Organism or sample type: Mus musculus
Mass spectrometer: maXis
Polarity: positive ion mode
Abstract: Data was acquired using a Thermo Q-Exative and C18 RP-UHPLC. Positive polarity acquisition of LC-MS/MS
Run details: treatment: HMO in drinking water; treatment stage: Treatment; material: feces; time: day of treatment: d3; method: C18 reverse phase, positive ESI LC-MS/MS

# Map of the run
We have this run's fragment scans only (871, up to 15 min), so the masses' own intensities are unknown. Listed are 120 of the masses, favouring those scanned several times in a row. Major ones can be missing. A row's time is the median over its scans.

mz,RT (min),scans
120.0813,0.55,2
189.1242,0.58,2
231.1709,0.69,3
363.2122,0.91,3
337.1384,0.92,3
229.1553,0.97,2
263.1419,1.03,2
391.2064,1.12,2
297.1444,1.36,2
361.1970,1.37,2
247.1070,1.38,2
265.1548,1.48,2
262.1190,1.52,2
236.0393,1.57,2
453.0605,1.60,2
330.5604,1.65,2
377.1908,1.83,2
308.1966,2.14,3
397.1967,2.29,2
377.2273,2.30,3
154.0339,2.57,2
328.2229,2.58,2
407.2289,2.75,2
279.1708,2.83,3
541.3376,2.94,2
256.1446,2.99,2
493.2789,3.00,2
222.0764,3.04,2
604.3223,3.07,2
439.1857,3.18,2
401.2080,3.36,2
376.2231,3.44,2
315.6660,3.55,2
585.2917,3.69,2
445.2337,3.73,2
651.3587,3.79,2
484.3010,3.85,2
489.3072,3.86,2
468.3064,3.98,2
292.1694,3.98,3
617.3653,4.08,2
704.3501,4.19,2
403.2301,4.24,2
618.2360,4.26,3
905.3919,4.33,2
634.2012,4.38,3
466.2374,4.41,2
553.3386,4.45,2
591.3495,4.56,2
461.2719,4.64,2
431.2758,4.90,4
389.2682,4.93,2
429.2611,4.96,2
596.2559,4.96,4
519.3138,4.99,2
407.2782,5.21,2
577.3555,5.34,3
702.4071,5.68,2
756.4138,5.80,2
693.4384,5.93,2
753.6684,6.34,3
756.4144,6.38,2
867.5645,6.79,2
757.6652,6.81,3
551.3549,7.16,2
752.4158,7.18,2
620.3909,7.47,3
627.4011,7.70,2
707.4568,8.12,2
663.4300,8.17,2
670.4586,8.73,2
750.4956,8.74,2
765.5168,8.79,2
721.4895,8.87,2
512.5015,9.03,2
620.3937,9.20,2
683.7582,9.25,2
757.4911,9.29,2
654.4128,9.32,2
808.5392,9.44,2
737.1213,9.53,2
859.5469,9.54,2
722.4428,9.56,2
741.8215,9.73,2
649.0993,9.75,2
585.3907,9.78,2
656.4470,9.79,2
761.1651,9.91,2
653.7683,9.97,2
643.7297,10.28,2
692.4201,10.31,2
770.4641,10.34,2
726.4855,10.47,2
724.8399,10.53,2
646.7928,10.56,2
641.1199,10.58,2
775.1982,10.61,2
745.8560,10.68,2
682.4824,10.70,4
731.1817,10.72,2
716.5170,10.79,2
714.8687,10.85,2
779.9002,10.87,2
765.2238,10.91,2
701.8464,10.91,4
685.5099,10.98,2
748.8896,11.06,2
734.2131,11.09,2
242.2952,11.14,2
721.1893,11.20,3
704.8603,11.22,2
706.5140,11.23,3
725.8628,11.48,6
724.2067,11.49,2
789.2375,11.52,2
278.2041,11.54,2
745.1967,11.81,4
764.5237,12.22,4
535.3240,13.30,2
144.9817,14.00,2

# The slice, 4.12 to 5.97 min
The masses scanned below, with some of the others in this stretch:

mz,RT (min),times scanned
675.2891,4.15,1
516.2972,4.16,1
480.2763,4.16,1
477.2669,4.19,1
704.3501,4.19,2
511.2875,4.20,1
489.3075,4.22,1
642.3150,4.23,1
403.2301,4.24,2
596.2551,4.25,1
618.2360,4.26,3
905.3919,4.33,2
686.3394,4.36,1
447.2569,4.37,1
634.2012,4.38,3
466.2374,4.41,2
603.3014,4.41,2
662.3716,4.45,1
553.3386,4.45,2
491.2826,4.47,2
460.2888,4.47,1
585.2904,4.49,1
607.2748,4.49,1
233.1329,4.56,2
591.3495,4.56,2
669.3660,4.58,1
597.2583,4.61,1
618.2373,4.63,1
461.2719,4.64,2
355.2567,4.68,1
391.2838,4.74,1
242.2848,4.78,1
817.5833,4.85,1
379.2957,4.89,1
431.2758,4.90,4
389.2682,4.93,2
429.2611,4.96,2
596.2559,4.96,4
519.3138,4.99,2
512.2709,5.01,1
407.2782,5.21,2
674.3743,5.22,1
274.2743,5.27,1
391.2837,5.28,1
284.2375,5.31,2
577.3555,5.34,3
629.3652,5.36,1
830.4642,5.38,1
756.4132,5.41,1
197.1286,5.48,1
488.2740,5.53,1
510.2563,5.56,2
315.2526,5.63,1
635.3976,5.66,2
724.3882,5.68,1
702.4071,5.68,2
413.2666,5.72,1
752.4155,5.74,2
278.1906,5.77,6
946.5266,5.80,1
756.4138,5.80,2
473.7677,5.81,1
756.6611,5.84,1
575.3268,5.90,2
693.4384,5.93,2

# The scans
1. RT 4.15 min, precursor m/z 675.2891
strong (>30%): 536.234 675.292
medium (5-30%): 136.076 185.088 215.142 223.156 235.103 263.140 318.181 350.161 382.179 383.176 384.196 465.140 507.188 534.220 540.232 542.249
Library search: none. Formula: undetermined. Fragments with one fitting formula: 136.076 C8H10NO+.

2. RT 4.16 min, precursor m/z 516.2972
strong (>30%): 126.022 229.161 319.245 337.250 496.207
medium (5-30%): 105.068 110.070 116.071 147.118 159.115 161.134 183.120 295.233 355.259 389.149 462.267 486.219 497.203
Ion formula C26H46NO7S+; adduct and structure open.

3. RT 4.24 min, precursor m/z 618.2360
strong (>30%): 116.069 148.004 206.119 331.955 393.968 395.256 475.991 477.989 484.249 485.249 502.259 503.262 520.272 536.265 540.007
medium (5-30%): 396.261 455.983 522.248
C26H45NNaO10S2+; most likely C26H45NO10S2 as [M+Na]+. No structure assigned. Class: Steroids and steroid derivatives.
Peak assignments:
m/z 148.004 C2H7NNaO3S+
m/z 522.248 C25H41NNaO7S+ (CH4O3S lost)
m/z 536.265 C26H43NNaO7S+ (H2O3S lost)
Chance of each structure for C26H45NO10S2 [M+Na]+:
3-Sulfocholyltaurine, CC(CCC(=O)NCCS(=O)(=O)O)C1CCC2C3C(O)CC4CC(OS(=O)(=O)O)CCC4(C)C3CC(O)C12C (8%)
CC(CCC(=O)NCCS(=O)(=O)O)C1CCC2C3C(OS(=O)(=O)O)CC4CC(O)CCC4(C)C3CC(O)C12C (3%)
not listed (89%)

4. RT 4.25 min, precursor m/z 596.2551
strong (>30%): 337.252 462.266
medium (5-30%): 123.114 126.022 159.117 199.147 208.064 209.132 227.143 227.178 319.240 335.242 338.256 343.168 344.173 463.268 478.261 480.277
Elutes with scan 3, and the two masses fit one molecule, C26H45NO10S2, as [M+Na]+ there and [M+H]+ here. Tentatively 3-Sulfocholyltaurine, CC(CCC(=O)NCCS(=O)(=O)O)C1CCC2C3C(O)CC4CC(OS(=O)(=O)O)CCC4(C)C3CC(O)C12C or a related isomer (C26H45NO10S2, [M+H]+). Class: Steroids and steroid derivatives.
Peak assignments:
m/z 126.022 C2H8NO3S+
m/z 159.117 C12H15+
m/z 199.147 C15H19+
m/z 208.064 C7H14NO4S+
m/z 209.132 C16H17+
m/z 227.143 C16H19O+
m/z 227.178 C17H23+
m/z 319.240 C24H31+
m/z 337.252 C24H33O+
m/z 462.266 C22H40NO9+
m/z 478.261 C22H40NO10+
m/z 480.277 C22H42NO10+
Chance of each structure for C26H45NO10S2 [M+H]+:
3-Sulfocholyltaurine, CC(CCC(=O)NCCS(=O)(=O)O)C1CCC2C3C(O)CC4CC(OS(=O)(=O)O)CCC4(C)C3CC(O)C12C (42%)
CC(CCC(=O)NCCS(=O)(=O)O)C1CCC2C3C(OS(=O)(=O)O)CC4CC(O)CCC4(C)C3CC(O)C12C (6%)
not listed (52%)

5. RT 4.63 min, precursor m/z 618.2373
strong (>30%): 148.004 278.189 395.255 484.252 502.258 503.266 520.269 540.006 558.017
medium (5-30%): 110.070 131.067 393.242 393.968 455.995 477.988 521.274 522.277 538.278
Tentatively 3-Sulfocholyltaurine, CC(CCC(=O)NCCS(=O)(=O)O)C1CCC2C3C(O)CC4CC(OS(=O)(=O)O)CCC4(C)C3CC(O)C12C or a related isomer (C26H45NO10S2, [M+Na]+). Class: Steroids and steroid derivatives.
Peak assignments:
m/z 148.004 C2H7NNaO3S+
m/z 520.269 C26H43NNaO6S+ (H2O4S lost)
m/z 522.277 C26H43NaO9+•
m/z 538.278 C26H45NNaO7S+ (SO3 lost)
Chance of each structure for C26H45NO10S2 [M+Na]+:
3-Sulfocholyltaurine, CC(CCC(=O)NCCS(=O)(=O)O)C1CCC2C3C(O)CC4CC(OS(=O)(=O)O)CCC4(C)C3CC(O)C12C (24%)
CC(CCC(=O)NCCS(=O)(=O)O)C1CCC2C3C(OS(=O)(=O)O)CC4CC(O)CCC4(C)C3CC(O)C12C (6%)
not listed (70%)

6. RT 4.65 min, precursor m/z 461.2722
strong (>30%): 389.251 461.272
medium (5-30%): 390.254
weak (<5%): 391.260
C21H42NaO9+; most likely C21H42O9 as [M+Na]+. No structure assigned.
Chance of each structure for C21H42O9 [M+Na]+:
CC(O)COC(C)COC(C)COC(C)COC(C)COC(C)COCCC(=O)O (24%)
CC(O)COC(C)COC(C)COC(C)COC(C)COC(C)COC(C)C(=O)O (in silico) (11%)
not listed (65%)

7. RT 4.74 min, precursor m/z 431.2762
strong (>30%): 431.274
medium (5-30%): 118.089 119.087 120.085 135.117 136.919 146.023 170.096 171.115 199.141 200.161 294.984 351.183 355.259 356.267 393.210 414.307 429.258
Ion formula C24H40NaO5+; adduct and structure open. This scan alone may not settle the call.

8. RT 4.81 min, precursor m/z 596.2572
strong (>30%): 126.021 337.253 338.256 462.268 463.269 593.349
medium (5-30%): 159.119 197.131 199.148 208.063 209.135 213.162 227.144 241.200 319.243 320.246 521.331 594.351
Tentatively 3-Sulfocholyltaurine, CC(CCC(=O)NCCS(=O)(=O)O)C1CCC2C3C(O)CC4CC(OS(=O)(=O)O)CCC4(C)C3CC(O)C12C or a related isomer (C26H45NO10S2, [M+H]+). Class: Steroids and steroid derivatives.
Peak assignments:
m/z 126.021 C2H8NO3S+
m/z 159.119 C9H19S+
m/z 199.148 C15H19+
m/z 208.063 C7H14NO4S+
m/z 209.135 C13H21S+
m/z 213.162 C16H21+
m/z 337.253 C24H33O+
Chance of each structure for C26H45NO10S2 [M+H]+:
3-Sulfocholyltaurine, CC(CCC(=O)NCCS(=O)(=O)O)C1CCC2C3C(O)CC4CC(OS(=O)(=O)O)CCC4(C)C3CC(O)C12C (40%)
CC(CCC(=O)NCCS(=O)(=O)O)C1CCC2C3C(OS(=O)(=O)O)CC4CC(O)CCC4(C)C3CC(O)C12C (13%)
CC(CCC(=O)NCCS(=O)(=O)O)C1CCC2C3C(OS(=O)(=O)O)C(O)C4CC(O)CCC4(C)C3CCC12C (6%)
not listed (41%)

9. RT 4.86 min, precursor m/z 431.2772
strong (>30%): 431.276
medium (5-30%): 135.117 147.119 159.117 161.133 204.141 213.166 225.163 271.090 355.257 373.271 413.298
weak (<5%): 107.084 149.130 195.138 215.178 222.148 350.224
Tentative composition C24H40NaO5+.

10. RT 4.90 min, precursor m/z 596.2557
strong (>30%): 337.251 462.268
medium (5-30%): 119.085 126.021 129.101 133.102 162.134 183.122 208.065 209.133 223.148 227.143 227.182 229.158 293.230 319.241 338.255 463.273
Tentatively 3-Sulfocholyltaurine, CC(CCC(=O)NCCS(=O)(=O)O)C1CCC2C3C(O)CC4CC(OS(=O)(=O)O)CCC4(C)C3CC(O)C12C or a related isomer (C26H45NO10S2, [M+H]+). Class: Steroids and steroid derivatives.
Peak assignments:
m/z 119.085 C9H11+
m/z 126.021 C2H8NO3S+
m/z 209.133 C16H17+
m/z 223.148 C17H19+
m/z 227.143 C16H19O+
m/z 227.182 C14H27S+
m/z 229.158 C16H21O+
m/z 293.230 C19H33S+
m/z 319.241 C24H31+
m/z 337.251 C24H33O+
Chance of each structure for C26H45NO10S2 [M+H]+:
3-Sulfocholyltaurine, CC(CCC(=O)NCCS(=O)(=O)O)C1CCC2C3C(O)CC4CC(OS(=O)(=O)O)CCC4(C)C3CC(O)C12C (40%)
CC(CCC(=O)NCCS(=O)(=O)O)C1CCC2C3C(OS(=O)(=O)O)CC4CC(O)CCC4(C)C3CC(O)C12C (13%)
CC(CCC(=O)NCCS(=O)(=O)O)C1CCC2C3C(OS(=O)(=O)O)C(O)C4CC(O)CCC4(C)C3CCC12C (6%)
not listed (41%)

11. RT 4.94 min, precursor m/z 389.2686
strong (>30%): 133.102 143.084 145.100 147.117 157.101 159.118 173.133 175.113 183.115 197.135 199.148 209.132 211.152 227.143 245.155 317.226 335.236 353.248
Ion formula C24H37O4+; adduct and structure open. Class: Steroids and steroid derivatives.
Peak assignments:
m/z 145.100 C11H13+
m/z 147.117 C11H15+
m/z 157.101 C12H13+
m/z 199.148 C15H19+
m/z 209.132 C16H17+
m/z 227.143 C16H19O+
m/z 317.226 C24H29+
m/z 335.236 C24H31O+ (3 H2O lost)
m/z 353.248 C24H33O2+ (2 H2O lost)
Chance of each structure:
3,12-Diketocholanic acid, CC(CCC(=O)O)C1CCC2C3CCC4CC(=O)CCC4(C)C3CC(=O)C12C as [M+H]+ (27%)
CC(CCC(=O)O)C1CCC2C3C(=O)C(O)C4CC(O)CCC4(C)C3CCC12C as [M+H-H2O]+ (6%)
7-Ketodeoxycholic acid, CC(CCC(=O)O)C1CCC2C3C(=O)CC4CC(O)CCC4(C)C3CC(O)C12C as [M+H-H2O]+ (4%)
3,7-Diketocholanic acid, CC(CCC(=O)O)C1CCC2C3C(=O)CC4CC(=O)CCC4(C)C3CCC12C as [M+H]+ (3%)
CC(CCC(=O)O)C1CCC2C3C(=O)CC4CC(O)CCC4(C)C3C(O)CC12C as [M+H-H2O]+ (3%)
not listed (57%)

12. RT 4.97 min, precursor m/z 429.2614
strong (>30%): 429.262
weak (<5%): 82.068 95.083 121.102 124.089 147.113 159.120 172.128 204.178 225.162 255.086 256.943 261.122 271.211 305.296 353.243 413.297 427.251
Tentative composition C24H38NaO5+.

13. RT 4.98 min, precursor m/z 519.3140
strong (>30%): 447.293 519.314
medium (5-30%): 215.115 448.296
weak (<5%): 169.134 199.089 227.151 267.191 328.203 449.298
C24H48NaO10+; most likely C24H48O10 as [M+Na]+. No structure assigned. Class: Carboxylic acids and derivatives. This scan alone may not settle the call.
Chance of each structure for C24H48O10 [M+Na]+:
CC(O)COC(C)COC(C)COC(C)COC(C)COC(C)COC(C)COCCC(=O)O (16%)
CC(O)COC(C)COC(C)COC(C)COC(C)COC(C)COC(C)COC(C)C(=O)O (in silico) (3%)
not listed (81%)

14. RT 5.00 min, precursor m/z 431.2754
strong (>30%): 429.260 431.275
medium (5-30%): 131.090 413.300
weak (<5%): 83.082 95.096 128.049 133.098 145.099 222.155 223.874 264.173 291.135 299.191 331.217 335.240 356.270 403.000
Tentative composition C24H40NaO5+. This scan alone may not settle the call.

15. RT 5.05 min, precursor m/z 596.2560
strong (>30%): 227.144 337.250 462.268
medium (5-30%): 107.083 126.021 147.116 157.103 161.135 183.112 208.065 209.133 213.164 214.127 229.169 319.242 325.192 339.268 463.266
Tentatively 3-Sulfocholyltaurine, CC(CCC(=O)NCCS(=O)(=O)O)C1CCC2C3C(O)CC4CC(OS(=O)(=O)O)CCC4(C)C3CC(O)C12C or a related isomer (C26H45NO10S2, [M+H]+). Class: Steroids and steroid derivatives.
Peak assignments:
m/z 126.021 C2H8NO3S+
m/z 147.116 C11H15+
m/z 161.135 C9H21S+
m/z 209.133 C16H17+
m/z 213.164 C16H21+
m/z 319.242 C24H31+
m/z 337.250 C24H33O+
m/z 339.268 C24H35O+
Chance of each structure for C26H45NO10S2 [M+H]+:
3-Sulfocholyltaurine, CC(CCC(=O)NCCS(=O)(=O)O)C1CCC2C3C(O)CC4CC(OS(=O)(=O)O)CCC4(C)C3CC(O)C12C (40%)
CC(CCC(=O)NCCS(=O)(=O)O)C1CCC2C3C(OS(=O)(=O)O)CC4CC(O)CCC4(C)C3CC(O)C12C (13%)
CC(CCC(=O)NCCS(=O)(=O)O)C1CCC2C3C(OS(=O)(=O)O)C(O)C4CC(O)CCC4(C)C3CCC12C (6%)
not listed (41%)

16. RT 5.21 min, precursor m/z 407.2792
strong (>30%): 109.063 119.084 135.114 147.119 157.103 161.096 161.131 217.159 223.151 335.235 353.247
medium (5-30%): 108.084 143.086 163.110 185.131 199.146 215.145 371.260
Ion formula C24H39O5+; adduct and structure open.

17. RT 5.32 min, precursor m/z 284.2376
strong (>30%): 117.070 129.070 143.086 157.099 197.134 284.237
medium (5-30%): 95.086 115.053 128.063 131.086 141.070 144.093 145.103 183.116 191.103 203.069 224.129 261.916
Tentative composition C20H30N+.

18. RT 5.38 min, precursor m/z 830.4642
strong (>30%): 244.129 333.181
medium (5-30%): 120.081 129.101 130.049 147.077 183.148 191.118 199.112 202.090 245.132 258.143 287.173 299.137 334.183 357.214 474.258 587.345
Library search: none. Formula: undetermined. Fragments with one fitting formula: 130.049 C5H8NO3+, 120.081 C8H10N+.

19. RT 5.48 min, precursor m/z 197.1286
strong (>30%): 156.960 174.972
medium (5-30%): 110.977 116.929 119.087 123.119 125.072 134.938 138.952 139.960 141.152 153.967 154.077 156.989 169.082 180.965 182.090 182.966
Tentative composition C10H17N2O2+. Much of the strong signal is not assigned to this ion.

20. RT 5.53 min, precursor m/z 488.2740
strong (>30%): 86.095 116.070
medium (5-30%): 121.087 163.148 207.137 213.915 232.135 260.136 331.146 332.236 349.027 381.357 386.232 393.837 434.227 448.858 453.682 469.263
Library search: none. Formula: undetermined. Fragments with one fitting formula: 163.148 C12H19+, 121.087 C5H13O3+, 116.070 C5H10NO2+.

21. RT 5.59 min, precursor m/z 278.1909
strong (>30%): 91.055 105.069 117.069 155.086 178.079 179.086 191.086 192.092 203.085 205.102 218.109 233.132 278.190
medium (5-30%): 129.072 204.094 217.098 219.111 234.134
Ion formula C20H24N+; adduct and structure open. Class: Dibenzocycloheptenes.
Peak assignments:
m/z 91.055 C7H7+
m/z 105.069 C8H9+
m/z 117.069 C9H9+
m/z 155.086 C12H11+
m/z 179.086 C14H11+ (C6H13N lost)
m/z 192.092 C15H12+•
m/z 204.094 C16H12+•
m/z 205.102 C16H13+ (C4H11N lost)
m/z 218.109 C17H14+•
m/z 233.132 C18H17+ (C2H7N lost)
m/z 278.190 precursor

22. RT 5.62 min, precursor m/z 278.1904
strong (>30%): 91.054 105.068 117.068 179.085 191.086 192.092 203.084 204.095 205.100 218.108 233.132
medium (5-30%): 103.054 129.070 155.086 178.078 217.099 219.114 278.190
Ion formula C20H24N+; adduct and structure open. Class: Dibenzocycloheptenes.
Peak assignments:
m/z 91.054 C7H7+
m/z 103.054 C8H7+
m/z 129.070 C10H9+
m/z 155.086 C12H11+
m/z 178.078 C14H10+•
m/z 179.085 C14H11+ (C6H13N lost)
m/z 191.086 C15H11+ (C5H13N lost)
m/z 192.092 C15H12+•
m/z 205.100 C16H13+ (C4H11N lost)
m/z 218.108 C17H14+•
m/z 233.132 C18H17+ (C2H7N lost)
m/z 278.190 precursor

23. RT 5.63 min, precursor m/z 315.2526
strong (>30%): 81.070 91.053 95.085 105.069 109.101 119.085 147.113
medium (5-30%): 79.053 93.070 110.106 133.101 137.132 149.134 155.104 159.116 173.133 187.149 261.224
C18H35O4+; most likely C18H34O4 as [M+H]+. No structure assigned.
Peak assignments:
m/z 81.070 C6H9+
m/z 91.053 C7H7+
m/z 93.070 C7H9+
m/z 95.085 C7H11+
m/z 105.069 C8H9+
m/z 109.101 C8H13+
m/z 119.085 C9H11+
m/z 133.101 C10H13+
m/z 137.132 C10H17+
m/z 159.116 C12H15+

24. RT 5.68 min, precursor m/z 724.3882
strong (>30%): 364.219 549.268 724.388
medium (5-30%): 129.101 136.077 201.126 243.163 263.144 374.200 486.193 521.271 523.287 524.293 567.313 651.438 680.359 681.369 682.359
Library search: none. Formula: undetermined.

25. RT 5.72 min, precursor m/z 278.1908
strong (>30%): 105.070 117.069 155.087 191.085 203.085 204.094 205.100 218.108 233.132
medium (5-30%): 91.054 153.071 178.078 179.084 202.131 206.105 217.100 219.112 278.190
Ion formula C20H24N+; adduct and structure open. Class: Dibenzocycloheptenes.
Peak assignments:
m/z 91.054 C7H7+
m/z 105.070 C8H9+
m/z 117.069 C9H9+
m/z 178.078 C14H10+•
m/z 191.085 C15H11+ (C5H13N lost)
m/z 205.100 C16H13+ (C4H11N lost)
m/z 218.108 C17H14+•
m/z 233.132 C18H17+ (C2H7N lost)
m/z 278.190 precursor

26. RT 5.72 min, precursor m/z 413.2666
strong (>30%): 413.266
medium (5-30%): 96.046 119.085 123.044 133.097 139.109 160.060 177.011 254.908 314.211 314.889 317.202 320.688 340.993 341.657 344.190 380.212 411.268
Tentative composition C24H38NaO4+. This scan alone may not settle the call.

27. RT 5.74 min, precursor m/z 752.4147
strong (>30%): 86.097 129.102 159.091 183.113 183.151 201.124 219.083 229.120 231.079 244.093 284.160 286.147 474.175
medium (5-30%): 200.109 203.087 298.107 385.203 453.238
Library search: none. Formula: undetermined. Fragments with one fitting formula: 159.091 C10H11N2+, 129.102 C6H13N2O+, 86.097 C5H12N+.

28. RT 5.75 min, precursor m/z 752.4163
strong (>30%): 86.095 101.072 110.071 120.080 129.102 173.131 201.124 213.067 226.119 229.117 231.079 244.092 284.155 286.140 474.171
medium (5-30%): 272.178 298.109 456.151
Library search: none. Formula: undetermined. Fragments with one fitting formula: 129.102 C6H13N2O+, 120.080 C8H10N+.

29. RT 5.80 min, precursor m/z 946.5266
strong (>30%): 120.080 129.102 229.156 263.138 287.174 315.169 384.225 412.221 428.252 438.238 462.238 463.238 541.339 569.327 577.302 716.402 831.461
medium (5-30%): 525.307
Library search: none. Formula: undetermined. Fragments with one fitting formula: 129.102 C6H13N2O+, 120.080 C8H10N+.

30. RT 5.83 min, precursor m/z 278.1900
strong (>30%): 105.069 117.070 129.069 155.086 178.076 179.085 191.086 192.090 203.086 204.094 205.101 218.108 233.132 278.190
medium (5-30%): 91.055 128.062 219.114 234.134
Ion formula C20H24N+; adduct and structure open. Class: Dibenzocycloheptenes.
Peak assignments:
m/z 91.055 C7H7+
m/z 117.070 C9H9+
m/z 128.062 C10H8+•
m/z 129.069 C10H9+
m/z 155.086 C12H11+
m/z 179.085 C14H11+ (C6H13N lost)
m/z 191.086 C15H11+ (C5H13N lost)
m/z 204.094 C16H12+•
m/z 205.101 C16H13+ (C4H11N lost)
m/z 218.108 C17H14+•
m/z 233.132 C18H17+ (C2H7N lost)
m/z 278.190 precursor

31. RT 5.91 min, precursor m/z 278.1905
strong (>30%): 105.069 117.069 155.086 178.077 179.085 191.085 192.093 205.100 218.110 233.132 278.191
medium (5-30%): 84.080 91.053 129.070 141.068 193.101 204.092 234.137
Ion formula C20H24N+; adduct and structure open. Class: Dibenzocycloheptenes.
Peak assignments:
m/z 84.080 C5H10N+
m/z 91.053 C7H7+
m/z 105.069 C8H9+
m/z 117.069 C9H9+
m/z 129.070 C10H9+
m/z 155.086 C12H11+
m/z 178.077 C14H10+•
m/z 179.085 C14H11+ (C6H13N lost)
m/z 191.085 C15H11+ (C5H13N lost)
m/z 192.093 C15H12+•
m/z 193.101 C15H13+ (C5H11N lost)
m/z 204.092 C16H12+•
m/z 205.100 C16H13+ (C4H11N lost)
m/z 233.132 C18H17+ (C2H7N lost)
m/z 278.191 precursor

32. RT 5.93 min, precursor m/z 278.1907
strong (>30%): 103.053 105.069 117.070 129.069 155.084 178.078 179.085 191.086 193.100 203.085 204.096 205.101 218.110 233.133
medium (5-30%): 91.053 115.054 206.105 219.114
Ion formula C20H24N+; adduct and structure open. Class: Dibenzocycloheptenes.
Peak assignments:
m/z 91.053 C7H7+
m/z 103.053 C8H7+
m/z 105.069 C8H9+
m/z 115.054 C9H7+
m/z 117.070 C9H9+
m/z 129.069 C10H9+
m/z 155.084 C12H11+
m/z 178.078 C14H10+•
m/z 179.085 C14H11+ (C6H13N lost)
m/z 193.100 C15H13+ (C5H11N lost)
m/z 205.101 C16H13+ (C4H11N lost)

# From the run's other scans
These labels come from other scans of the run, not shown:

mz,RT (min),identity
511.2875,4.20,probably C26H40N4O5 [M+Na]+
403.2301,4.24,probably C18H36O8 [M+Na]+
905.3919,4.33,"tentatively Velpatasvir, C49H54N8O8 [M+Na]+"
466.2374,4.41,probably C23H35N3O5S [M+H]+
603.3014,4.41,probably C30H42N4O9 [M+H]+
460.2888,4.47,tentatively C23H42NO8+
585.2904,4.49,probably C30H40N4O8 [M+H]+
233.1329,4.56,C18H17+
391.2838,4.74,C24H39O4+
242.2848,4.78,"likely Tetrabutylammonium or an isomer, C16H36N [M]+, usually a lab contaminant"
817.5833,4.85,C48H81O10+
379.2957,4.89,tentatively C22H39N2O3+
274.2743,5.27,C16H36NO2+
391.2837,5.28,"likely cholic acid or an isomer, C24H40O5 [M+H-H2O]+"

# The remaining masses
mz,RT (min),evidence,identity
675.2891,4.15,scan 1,no label
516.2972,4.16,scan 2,probably C26H46NO7S+
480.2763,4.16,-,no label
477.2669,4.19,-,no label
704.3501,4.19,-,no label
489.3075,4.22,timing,probably [M+H]+ of the molecule that gives 511.2875 (C26H40N4O5)
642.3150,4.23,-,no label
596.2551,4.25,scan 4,"tentatively 3-Sulfocholyltaurine or an isomer, C26H45NO10S2 [M+H]+"
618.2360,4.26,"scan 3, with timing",probably [M+Na]+ of the molecule that gives 596.2551 (tentatively 3-Sulfocholyltaurine or an isomer)
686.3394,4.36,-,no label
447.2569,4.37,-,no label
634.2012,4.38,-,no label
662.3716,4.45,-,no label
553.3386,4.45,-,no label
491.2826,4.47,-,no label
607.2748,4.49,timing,probably [M+Na]+ of the molecule that gives 585.2904 (C30H40N4O8)
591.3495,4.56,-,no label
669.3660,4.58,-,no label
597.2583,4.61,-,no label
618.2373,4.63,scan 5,"tentatively 3-Sulfocholyltaurine or an isomer, C26H45NO10S2 [M+Na]+"
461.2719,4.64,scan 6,probably C21H42O9 [M+Na]+
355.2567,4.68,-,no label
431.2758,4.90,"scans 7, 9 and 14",probably C24H40NaO5+
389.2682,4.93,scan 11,C24H37O4+
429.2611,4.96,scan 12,tentatively C24H38NaO5+
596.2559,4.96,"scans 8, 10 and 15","tentatively 3-Sulfocholyltaurine or an isomer, C26H45NO10S2 [M+H]+"
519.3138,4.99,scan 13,probably C24H48O10 [M+Na]+
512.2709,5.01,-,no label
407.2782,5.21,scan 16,probably C24H39O5+
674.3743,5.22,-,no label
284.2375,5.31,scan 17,tentatively C20H30N+
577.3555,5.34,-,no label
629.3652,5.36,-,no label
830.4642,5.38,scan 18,no label
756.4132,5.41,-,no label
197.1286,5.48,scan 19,tentatively C10H17N2O2+ (the spectrum may be mixed)
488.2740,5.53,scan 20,no label
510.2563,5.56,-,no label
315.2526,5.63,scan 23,probably C18H34O4 [M+H]+
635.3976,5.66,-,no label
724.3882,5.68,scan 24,no label
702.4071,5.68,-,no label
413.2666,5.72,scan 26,tentatively C24H38NaO4+
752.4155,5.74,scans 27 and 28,no label
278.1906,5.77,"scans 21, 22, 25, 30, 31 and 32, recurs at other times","C20H24N+ (perhaps background, or a peak's tail)"
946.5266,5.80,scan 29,no label
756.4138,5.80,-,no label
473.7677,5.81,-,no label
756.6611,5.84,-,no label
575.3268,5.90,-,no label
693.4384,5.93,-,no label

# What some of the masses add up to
- At 4.20 min, 2 masses probably come from one molecule, C26H40N4O5: 511.2875 [M+Na]+ and 489.3075 [M+H]+.
- At 4.25 min, 2 masses probably come from one molecule, tentatively 3-Sulfocholyltaurine or an isomer (C26H45NO10S2): 596.2551 [M+H]+ and 618.2360 [M+Na]+.
- At 4.49 min, 2 masses probably come from one molecule, C30H40N4O8: 585.2904 [M+H]+ and 607.2748 [M+Na]+.